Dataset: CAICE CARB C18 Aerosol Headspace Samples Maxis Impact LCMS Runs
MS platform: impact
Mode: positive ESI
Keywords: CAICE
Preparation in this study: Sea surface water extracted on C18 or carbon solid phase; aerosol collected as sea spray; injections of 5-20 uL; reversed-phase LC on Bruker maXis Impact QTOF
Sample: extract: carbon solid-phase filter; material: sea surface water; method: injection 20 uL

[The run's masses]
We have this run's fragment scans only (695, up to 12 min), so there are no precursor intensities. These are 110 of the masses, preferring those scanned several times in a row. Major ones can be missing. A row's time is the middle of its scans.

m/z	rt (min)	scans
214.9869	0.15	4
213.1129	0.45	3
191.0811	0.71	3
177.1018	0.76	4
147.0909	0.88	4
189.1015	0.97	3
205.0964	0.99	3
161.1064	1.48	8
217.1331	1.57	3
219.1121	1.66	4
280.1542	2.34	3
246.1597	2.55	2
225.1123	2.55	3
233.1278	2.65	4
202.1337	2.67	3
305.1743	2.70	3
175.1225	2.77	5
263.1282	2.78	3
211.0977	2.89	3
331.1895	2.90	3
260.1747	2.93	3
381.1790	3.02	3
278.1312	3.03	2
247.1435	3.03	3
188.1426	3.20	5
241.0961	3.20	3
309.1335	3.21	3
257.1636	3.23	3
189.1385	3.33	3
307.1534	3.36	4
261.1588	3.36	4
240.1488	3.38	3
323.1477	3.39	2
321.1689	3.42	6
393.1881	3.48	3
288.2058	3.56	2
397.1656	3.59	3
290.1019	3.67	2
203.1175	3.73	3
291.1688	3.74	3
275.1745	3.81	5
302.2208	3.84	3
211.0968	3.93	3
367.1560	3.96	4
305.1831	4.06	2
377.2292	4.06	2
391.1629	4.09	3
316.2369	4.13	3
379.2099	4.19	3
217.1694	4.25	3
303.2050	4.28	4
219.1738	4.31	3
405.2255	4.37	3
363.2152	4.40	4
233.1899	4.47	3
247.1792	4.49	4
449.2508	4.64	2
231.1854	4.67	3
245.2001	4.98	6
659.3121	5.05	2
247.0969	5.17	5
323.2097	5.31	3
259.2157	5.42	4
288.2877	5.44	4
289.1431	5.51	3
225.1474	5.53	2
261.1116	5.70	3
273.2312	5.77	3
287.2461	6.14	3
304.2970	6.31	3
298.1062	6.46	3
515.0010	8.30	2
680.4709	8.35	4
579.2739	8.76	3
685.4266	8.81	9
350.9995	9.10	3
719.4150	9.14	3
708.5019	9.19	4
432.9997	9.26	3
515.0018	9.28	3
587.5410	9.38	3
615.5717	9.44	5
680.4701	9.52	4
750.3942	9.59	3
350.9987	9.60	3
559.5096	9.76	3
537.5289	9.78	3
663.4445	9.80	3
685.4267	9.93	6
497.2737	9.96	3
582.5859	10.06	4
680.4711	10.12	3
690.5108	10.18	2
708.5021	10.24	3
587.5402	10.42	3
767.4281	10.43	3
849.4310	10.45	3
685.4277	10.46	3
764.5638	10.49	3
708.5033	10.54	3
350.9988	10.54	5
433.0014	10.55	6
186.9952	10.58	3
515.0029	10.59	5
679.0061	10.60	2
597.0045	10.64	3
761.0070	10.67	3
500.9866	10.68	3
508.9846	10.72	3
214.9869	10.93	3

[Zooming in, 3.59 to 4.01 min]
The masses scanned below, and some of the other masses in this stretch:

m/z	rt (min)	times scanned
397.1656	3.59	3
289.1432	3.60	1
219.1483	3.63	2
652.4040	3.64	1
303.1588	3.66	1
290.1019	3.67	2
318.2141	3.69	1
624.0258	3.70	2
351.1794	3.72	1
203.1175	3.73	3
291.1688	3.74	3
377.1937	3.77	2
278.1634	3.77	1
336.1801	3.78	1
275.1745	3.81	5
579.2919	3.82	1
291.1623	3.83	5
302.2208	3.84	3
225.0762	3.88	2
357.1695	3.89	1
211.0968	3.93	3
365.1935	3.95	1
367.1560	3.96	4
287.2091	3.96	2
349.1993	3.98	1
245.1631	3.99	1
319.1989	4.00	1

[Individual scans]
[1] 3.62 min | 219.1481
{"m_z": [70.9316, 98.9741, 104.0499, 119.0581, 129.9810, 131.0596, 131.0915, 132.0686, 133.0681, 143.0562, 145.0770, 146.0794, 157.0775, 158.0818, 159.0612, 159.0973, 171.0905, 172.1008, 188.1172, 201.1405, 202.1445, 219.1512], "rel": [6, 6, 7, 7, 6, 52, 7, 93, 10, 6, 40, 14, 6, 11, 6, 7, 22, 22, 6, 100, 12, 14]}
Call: Likely formula C13H18N2O ([M+H]+, ion C13H19N2O+). (p = 0.97). Likely class: Benzimidazoles.
Peak formulas, by exact mass: 104.0499: C7H6N+ loss of C6H13NO | 131.0596: C8H7N2+ loss of C5H12O | 145.0770: C9H9N2+ loss of C4H10O | 157.0775: C10H9N2+ | 171.0905: C11H11N2+ | 201.1405: C13H17N2+ loss of H2O | 219.1512: C13H19N2O+ (precursor)

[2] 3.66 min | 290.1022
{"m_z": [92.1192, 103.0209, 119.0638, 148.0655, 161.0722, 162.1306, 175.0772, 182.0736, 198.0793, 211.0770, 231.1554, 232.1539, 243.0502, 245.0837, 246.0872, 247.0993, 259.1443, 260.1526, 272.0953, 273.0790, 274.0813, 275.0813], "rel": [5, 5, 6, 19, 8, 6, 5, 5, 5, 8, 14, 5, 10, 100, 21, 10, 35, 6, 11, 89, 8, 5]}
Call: Losses from the precursor: NH3 to 273.0790, H2O to 272.0953, CH3NO to 245.0837. Formula: undetermined. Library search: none.

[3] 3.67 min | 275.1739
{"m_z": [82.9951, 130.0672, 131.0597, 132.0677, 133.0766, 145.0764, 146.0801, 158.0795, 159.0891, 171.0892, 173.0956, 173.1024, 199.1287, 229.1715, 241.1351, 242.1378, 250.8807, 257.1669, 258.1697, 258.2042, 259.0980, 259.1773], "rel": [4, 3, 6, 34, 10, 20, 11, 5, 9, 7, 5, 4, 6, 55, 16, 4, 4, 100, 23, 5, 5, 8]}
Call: Tentatively 9-(1H-benzimidazol-2-yl)nonanoic acid, O=C(O)CCCCCCCCc1nc2ccccc2[nH]1 (C16H22N2O2, [M+H]+). (p = 0.69).
Candidates for C16H22N2O2 [M+H]+, with the chance of each: 69% 9-(1H-benzimidazol-2-yl)nonanoic acid, O=C(O)CCCCCCCCc1nc2ccccc2[nH]1 | 31% other
Peak formulas, by exact mass: 131.0597: C8H7N2+ loss of C8H16O2 | 133.0766: C8H9N2+ loss of C8H14O2 | 145.0764: C9H9N2+ loss of C7H14O2 | 173.0956: C12H13O+ loss of C4H10N2O | 229.1715: C15H21N2+ loss of CH2O2 | 241.1351: C15H17N2O+ | 257.1669: C16H21N2O+ loss of H2O

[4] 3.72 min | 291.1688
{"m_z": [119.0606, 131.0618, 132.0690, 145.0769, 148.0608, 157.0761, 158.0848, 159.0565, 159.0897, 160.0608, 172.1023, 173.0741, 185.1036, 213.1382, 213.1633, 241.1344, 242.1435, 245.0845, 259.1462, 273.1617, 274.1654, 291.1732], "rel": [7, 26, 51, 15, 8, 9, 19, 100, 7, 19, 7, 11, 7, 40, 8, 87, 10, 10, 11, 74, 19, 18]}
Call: Likely formula C16H22N2O3 ([M+H]+, ion C16H23N2O3+). (p = 0.88).
Peak formulas, by exact mass: 119.0606: C7H7N2+ loss of C9H16O3 | 131.0618: C8H7N2+ loss of C8H16O3 | 145.0769: C9H9N2+ loss of C7H14O3 | 157.0761: C10H9N2+ loss of C6H14O3 | 159.0565: C9H7N2O+ loss of C7H16O2 | 213.1382: C14H17N2+ loss of C2H6O3 | 241.1344: C15H17N2O+ | 259.1462: C15H19N2O2+ loss of CH4O | 273.1617: C16H21N2O2+ loss of H2O | 291.1732: C16H23N2O3+ (precursor)

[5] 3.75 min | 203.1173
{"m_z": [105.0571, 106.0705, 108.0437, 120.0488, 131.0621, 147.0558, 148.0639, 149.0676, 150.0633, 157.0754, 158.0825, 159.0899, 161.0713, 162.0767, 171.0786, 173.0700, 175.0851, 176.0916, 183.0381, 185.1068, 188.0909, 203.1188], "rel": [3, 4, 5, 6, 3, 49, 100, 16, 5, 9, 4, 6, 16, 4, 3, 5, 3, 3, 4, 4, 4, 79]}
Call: Likely formula C12H14N2O ([M+H]+, ion C12H15N2O+). (p = 0.88).
Peak formulas, by exact mass: 108.0437: C6H6NO+ loss of C6H9N | 147.0558: C8H7N2O+ loss of C4H8 | 157.0754: C10H9N2+ loss of C2H6O | 159.0899: C10H11N2+ loss of C2H4O | 161.0713: C9H9N2O+ loss of C3H6 | 173.0700: C10H9N2O+ loss of C2H6 | 203.1188: C12H15N2O+ (precursor)

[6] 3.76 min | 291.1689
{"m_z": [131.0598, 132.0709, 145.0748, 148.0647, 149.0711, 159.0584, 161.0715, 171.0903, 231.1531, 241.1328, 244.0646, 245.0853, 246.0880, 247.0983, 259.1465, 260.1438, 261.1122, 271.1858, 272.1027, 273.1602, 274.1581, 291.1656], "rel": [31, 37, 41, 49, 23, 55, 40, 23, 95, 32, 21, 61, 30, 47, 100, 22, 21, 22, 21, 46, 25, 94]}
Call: Losses from the precursor: H2O to 273.1602. Formula: undetermined. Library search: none.

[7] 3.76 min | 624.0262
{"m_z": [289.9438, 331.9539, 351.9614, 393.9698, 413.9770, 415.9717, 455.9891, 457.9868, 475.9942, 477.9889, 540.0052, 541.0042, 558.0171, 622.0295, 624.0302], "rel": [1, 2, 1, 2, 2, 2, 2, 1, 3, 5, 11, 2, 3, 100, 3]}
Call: Reads as inorganic or metal-containing ion. This scan alone may not settle the call. (p = 0.51)

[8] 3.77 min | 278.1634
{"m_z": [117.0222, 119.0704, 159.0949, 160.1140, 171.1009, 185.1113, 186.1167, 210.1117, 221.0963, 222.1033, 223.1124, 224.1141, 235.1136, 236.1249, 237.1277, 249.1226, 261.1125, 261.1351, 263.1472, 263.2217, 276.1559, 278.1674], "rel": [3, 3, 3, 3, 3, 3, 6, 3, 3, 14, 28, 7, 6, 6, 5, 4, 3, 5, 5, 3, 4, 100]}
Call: Losses from the precursor: C4H8 to 222.1033. Tentative formulas, best first: C18H20N3+, score 0.87. The first would be C18H19N3 as [M+H]+. Under C18H20N3+: peaks explained: 222.1033 C14H12N3+, 160.1140 C11H14N+. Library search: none.

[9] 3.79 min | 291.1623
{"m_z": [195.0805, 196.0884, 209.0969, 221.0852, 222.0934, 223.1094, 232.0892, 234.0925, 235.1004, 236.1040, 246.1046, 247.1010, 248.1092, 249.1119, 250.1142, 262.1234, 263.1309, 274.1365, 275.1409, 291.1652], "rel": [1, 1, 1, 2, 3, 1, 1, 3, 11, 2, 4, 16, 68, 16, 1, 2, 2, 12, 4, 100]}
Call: Losses from the precursor: NH3 to 274.1365, C4H8 to 235.1004. Tentative formulas, best first: C15H23N4S+, score 0.76; C17H24ClN2+, score 0.14. The first would be C15H22N4S as [M+H]+. Under C15H23N4S+: fragments: 274.1365 C15H20N3S+, 247.1010 C12H15N4S+, 246.1046 C13H16N3S+, 235.1004 C11H15N4S+. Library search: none.

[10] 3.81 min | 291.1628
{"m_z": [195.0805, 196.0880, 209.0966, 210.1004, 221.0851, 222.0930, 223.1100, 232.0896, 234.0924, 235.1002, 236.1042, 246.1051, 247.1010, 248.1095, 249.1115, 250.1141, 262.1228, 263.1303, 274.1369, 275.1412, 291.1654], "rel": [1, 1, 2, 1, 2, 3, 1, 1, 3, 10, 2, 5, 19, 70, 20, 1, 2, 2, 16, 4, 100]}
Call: Losses from the precursor: NH3 to 274.1369, C4H8 to 235.1002. Tentative formulas, best first: C15H23N4S+, score 0.68; C17H24ClN2+, score 0.11. The first would be C15H22N4S as [M+H]+. Under C15H23N4S+: assigned ions: 274.1369 C15H20N3S+, 247.1010 C12H15N4S+, 246.1051 C13H16N3S+, 235.1002 C11H15N4S+. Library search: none.

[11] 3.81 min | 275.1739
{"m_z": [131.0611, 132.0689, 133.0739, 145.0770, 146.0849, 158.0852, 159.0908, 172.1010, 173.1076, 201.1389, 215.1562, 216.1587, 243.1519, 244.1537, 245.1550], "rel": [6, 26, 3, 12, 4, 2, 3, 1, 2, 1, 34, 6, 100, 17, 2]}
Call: Likely formula C16H22N2O2 ([M+H]+, ion C16H23N2O2+). (p = 0.99).
Candidates for C16H22N2O2 [M+H]+, with the chance of each: 22% COC(=O)CCCCCCCc1nc2ccccc2[nH]1 (in silico) | 78% other
Peak formulas, by exact mass: 131.0611: C8H7N2+ loss of C8H16O2 | 145.0770: C9H9N2+ loss of C7H14O2 | 215.1562: C14H19N2+ loss of C2H4O2 | 243.1519: C15H19N2O+ loss of CH4O

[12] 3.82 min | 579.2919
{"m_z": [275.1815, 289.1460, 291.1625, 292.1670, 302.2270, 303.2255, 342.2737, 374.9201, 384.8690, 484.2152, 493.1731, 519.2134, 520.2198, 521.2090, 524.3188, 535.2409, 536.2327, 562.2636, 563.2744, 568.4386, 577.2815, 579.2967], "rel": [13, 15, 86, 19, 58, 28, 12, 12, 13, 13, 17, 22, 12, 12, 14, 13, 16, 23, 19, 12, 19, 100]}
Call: Losses from the precursor: NH3 to 562.2636, C3H9N to 520.2198. Formula: undetermined. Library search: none.

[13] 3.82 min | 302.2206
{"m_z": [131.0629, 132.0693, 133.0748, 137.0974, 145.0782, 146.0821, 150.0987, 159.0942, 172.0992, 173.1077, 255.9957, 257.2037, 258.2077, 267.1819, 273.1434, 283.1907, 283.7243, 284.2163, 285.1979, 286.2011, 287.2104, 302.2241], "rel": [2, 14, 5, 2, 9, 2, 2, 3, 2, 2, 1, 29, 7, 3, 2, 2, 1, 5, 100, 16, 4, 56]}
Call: Likely formula C18H27N3O ([M+H]+, ion C18H28N3O+). (p = 0.91).
Candidates for C18H27N3O [M+H]+, with the chance of each: 21% NC(=O)CCCCCCCCCCc1nc2ccccc2[nH]1 (in silico) | 79% other
Peak formulas, by exact mass: 257.2037: C17H25N2+ loss of CH3NO | 285.1979: C18H25N2O+ loss of NH3 | 302.2241: C18H28N3O+ (precursor)

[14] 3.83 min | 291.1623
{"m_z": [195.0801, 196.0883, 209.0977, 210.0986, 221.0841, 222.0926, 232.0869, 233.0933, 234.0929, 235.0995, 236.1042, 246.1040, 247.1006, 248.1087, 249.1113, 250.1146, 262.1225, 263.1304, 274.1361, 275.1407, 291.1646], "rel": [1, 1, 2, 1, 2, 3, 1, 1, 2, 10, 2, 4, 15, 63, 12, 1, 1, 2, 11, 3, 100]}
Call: Losses from the precursor: NH3 to 274.1361, C4H8 to 235.0995. Tentative formulas, best first: C15H23N4S+, score 0.69; C17H24ClN2+, score 0.13. The first would be C15H22N4S as [M+H]+. Under C15H23N4S+: fragments: 274.1361 C15H20N3S+, 247.1006 C12H15N4S+, 246.1040 C13H16N3S+, 235.0995 C11H15N4S+. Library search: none.

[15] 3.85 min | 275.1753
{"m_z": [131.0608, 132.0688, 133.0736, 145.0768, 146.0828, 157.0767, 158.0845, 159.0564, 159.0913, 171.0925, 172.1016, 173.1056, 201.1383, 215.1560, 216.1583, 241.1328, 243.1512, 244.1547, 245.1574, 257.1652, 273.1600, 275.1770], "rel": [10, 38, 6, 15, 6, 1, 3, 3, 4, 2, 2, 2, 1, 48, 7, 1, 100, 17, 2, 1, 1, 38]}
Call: Likely formula C16H22N2O2 ([M+H]+, ion C16H23N2O2+). (p = 0.99).
Candidates for C16H22N2O2 [M+H]+, with the chance of each: 22% COC(=O)CCCCCCCc1nc2ccccc2[nH]1 (in silico) | 78% other
Peak formulas, by exact mass: 131.0608: C8H7N2+ loss of C8H16O2 | 145.0768: C9H9N2+ loss of C7H14O2 | 159.0913: C10H11N2+ loss of C6H12O2 | 215.1560: C14H19N2+ loss of C2H4O2 | 243.1512: C15H19N2O+ loss of CH4O | 275.1770: C16H23N2O2+ (precursor)

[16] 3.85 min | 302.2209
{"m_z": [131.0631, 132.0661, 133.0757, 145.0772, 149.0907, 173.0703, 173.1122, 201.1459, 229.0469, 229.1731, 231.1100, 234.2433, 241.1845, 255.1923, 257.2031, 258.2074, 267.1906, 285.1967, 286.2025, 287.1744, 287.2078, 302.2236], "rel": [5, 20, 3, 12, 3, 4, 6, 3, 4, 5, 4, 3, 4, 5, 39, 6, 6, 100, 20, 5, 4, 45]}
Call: Likely formula C18H27N3O ([M+H]+, ion C18H28N3O+). (p = 0.90).
Candidates for C18H27N3O [M+H]+, with the chance of each: 21% NC(=O)CCCCCCCCCCc1nc2ccccc2[nH]1 (in silico) | 79% other
Peak formulas, by exact mass: 145.0772: C9H9N2+ loss of C9H19NO | 257.2031: C17H25N2+ loss of CH3NO | 285.1967: C18H25N2O+ loss of NH3 | 302.2236: C18H28N3O+ (precursor)

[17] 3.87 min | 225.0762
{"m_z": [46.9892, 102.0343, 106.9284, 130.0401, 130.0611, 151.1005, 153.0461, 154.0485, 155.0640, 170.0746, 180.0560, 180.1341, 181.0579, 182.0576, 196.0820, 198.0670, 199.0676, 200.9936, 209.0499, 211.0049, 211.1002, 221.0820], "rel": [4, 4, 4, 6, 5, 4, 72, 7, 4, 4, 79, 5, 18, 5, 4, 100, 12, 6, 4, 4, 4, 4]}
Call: Likely formula C12H8N4O ([M+H]+, ion C12H9N4O+). (p = 0.96).
Peak formulas, by exact mass: 130.0401: C7H4N3+ loss of C5H5NO | 180.0560: C11H6N3+ loss of CH3NO | 198.0670: C11H8N3O+ loss of HCN

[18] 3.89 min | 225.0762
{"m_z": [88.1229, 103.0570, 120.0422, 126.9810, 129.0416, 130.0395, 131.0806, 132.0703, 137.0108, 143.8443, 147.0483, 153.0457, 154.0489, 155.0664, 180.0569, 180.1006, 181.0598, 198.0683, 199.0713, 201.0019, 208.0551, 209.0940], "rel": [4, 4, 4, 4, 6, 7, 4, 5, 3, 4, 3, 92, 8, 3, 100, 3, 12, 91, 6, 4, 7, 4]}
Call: Likely formula C12H8N4O ([M+H]+, ion C12H9N4O+). (p = 0.96).
Peak formulas, by exact mass: 130.0395: C7H4N3+ loss of C5H5NO | 180.0569: C11H6N3+ loss of CH3NO | 198.0683: C11H8N3O+ loss of HCN

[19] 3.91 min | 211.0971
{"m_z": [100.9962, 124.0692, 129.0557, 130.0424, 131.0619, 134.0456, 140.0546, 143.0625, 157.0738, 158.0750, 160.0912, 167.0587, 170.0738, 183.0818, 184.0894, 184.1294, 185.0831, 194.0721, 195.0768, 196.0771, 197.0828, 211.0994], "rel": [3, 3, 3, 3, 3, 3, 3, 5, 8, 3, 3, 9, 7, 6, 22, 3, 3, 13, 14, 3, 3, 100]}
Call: Composition C12H11N4+; not identified further. This scan alone may not settle the call.

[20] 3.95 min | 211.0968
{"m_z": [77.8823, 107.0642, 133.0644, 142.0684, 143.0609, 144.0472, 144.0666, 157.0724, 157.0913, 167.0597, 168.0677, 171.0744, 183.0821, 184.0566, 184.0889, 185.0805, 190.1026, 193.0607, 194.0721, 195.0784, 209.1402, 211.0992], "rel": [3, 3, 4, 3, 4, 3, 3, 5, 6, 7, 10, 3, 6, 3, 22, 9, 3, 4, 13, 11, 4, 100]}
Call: Likely formula C12H10N4 ([M+H]+, ion C12H11N4+). (p = 0.81).
Candidates for C12H10N4 [M+H]+, with the chance of each: 18% 2,3-Phenazinediamine, Nc1cc2nc3ccccc3nc2cc1N | 82% other
Peak formulas, by exact mass: 143.0609: C9H7N2+ loss of C3H4N2 | 167.0597: C11H7N2+ loss of CH4N2 | 184.0889: C11H10N3+ loss of HCN | 185.0805: C10H9N4+ loss of C2H2 | 194.0721: C12H8N3+ loss of NH3 | 211.0992: C12H11N4+ (precursor)

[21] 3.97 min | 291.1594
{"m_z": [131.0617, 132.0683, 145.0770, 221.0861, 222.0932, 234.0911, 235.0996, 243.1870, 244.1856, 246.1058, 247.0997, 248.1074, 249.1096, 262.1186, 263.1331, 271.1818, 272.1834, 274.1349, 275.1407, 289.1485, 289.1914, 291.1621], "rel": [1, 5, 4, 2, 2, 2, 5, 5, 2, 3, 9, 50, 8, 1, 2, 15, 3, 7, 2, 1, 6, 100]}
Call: Likely formula C18H18N4 ([M+H]+, ion C18H19N4+). (p = 0.72).
Candidates for C18H18N4 [M+H]+, with the chance of each: 23% spiro[1,3-dihydroimidazo[4,5-b]phenazine-2,1'-cyclohexane], c1ccc2nc3cc4c(cc3nc2c1)NC1(CCCCC1)N4 | 77% other
Peak formulas, by exact mass: 145.0770: C9H9N2+ loss of C9H10N2 | 235.0996: C14H11N4+ loss of C4H8 | 247.0997: C15H11N4+ loss of C3H8 | 274.1349: C18H16N3+ loss of NH3 | 291.1621: C18H19N4+ (precursor)

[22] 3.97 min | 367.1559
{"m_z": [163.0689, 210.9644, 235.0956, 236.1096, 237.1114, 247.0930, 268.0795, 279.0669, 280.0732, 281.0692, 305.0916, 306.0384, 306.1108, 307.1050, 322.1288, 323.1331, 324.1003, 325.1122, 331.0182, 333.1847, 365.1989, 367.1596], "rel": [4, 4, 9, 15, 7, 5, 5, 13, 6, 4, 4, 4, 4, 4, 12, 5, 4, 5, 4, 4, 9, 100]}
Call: Best ion formula, uncertain: C22H24ClN2O+.

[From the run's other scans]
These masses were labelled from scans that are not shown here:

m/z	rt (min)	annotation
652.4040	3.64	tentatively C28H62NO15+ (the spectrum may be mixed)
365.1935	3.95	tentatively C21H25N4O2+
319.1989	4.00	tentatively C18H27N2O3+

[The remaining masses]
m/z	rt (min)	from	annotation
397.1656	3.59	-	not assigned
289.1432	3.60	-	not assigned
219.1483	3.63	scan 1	probably C13H18N2O [M+H]+
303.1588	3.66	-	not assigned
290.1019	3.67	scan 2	not assigned
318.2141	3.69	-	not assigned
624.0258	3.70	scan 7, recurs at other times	probably an inorganic or metal-containing ion (perhaps background, or a peak's tail)
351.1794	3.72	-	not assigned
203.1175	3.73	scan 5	probably C12H14N2O [M+H]+
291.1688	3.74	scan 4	probably C16H22N2O3 [M+H]+
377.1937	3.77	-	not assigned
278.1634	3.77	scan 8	not assigned
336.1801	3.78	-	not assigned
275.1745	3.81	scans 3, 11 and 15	tentatively 9-(1H-benzimidazol-2-yl)nonanoic acid, C16H22N2O2 [M+H]+
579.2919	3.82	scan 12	not assigned
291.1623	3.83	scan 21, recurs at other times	probably C18H18N4 [M+H]+ (perhaps background, or a peak's tail)
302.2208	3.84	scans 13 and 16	probably C18H27N3O [M+H]+
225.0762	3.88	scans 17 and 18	probably C12H8N4O [M+H]+
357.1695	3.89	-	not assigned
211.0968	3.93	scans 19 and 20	probably C12H10N4 [M+H]+
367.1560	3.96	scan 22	tentatively C22H24ClN2O+
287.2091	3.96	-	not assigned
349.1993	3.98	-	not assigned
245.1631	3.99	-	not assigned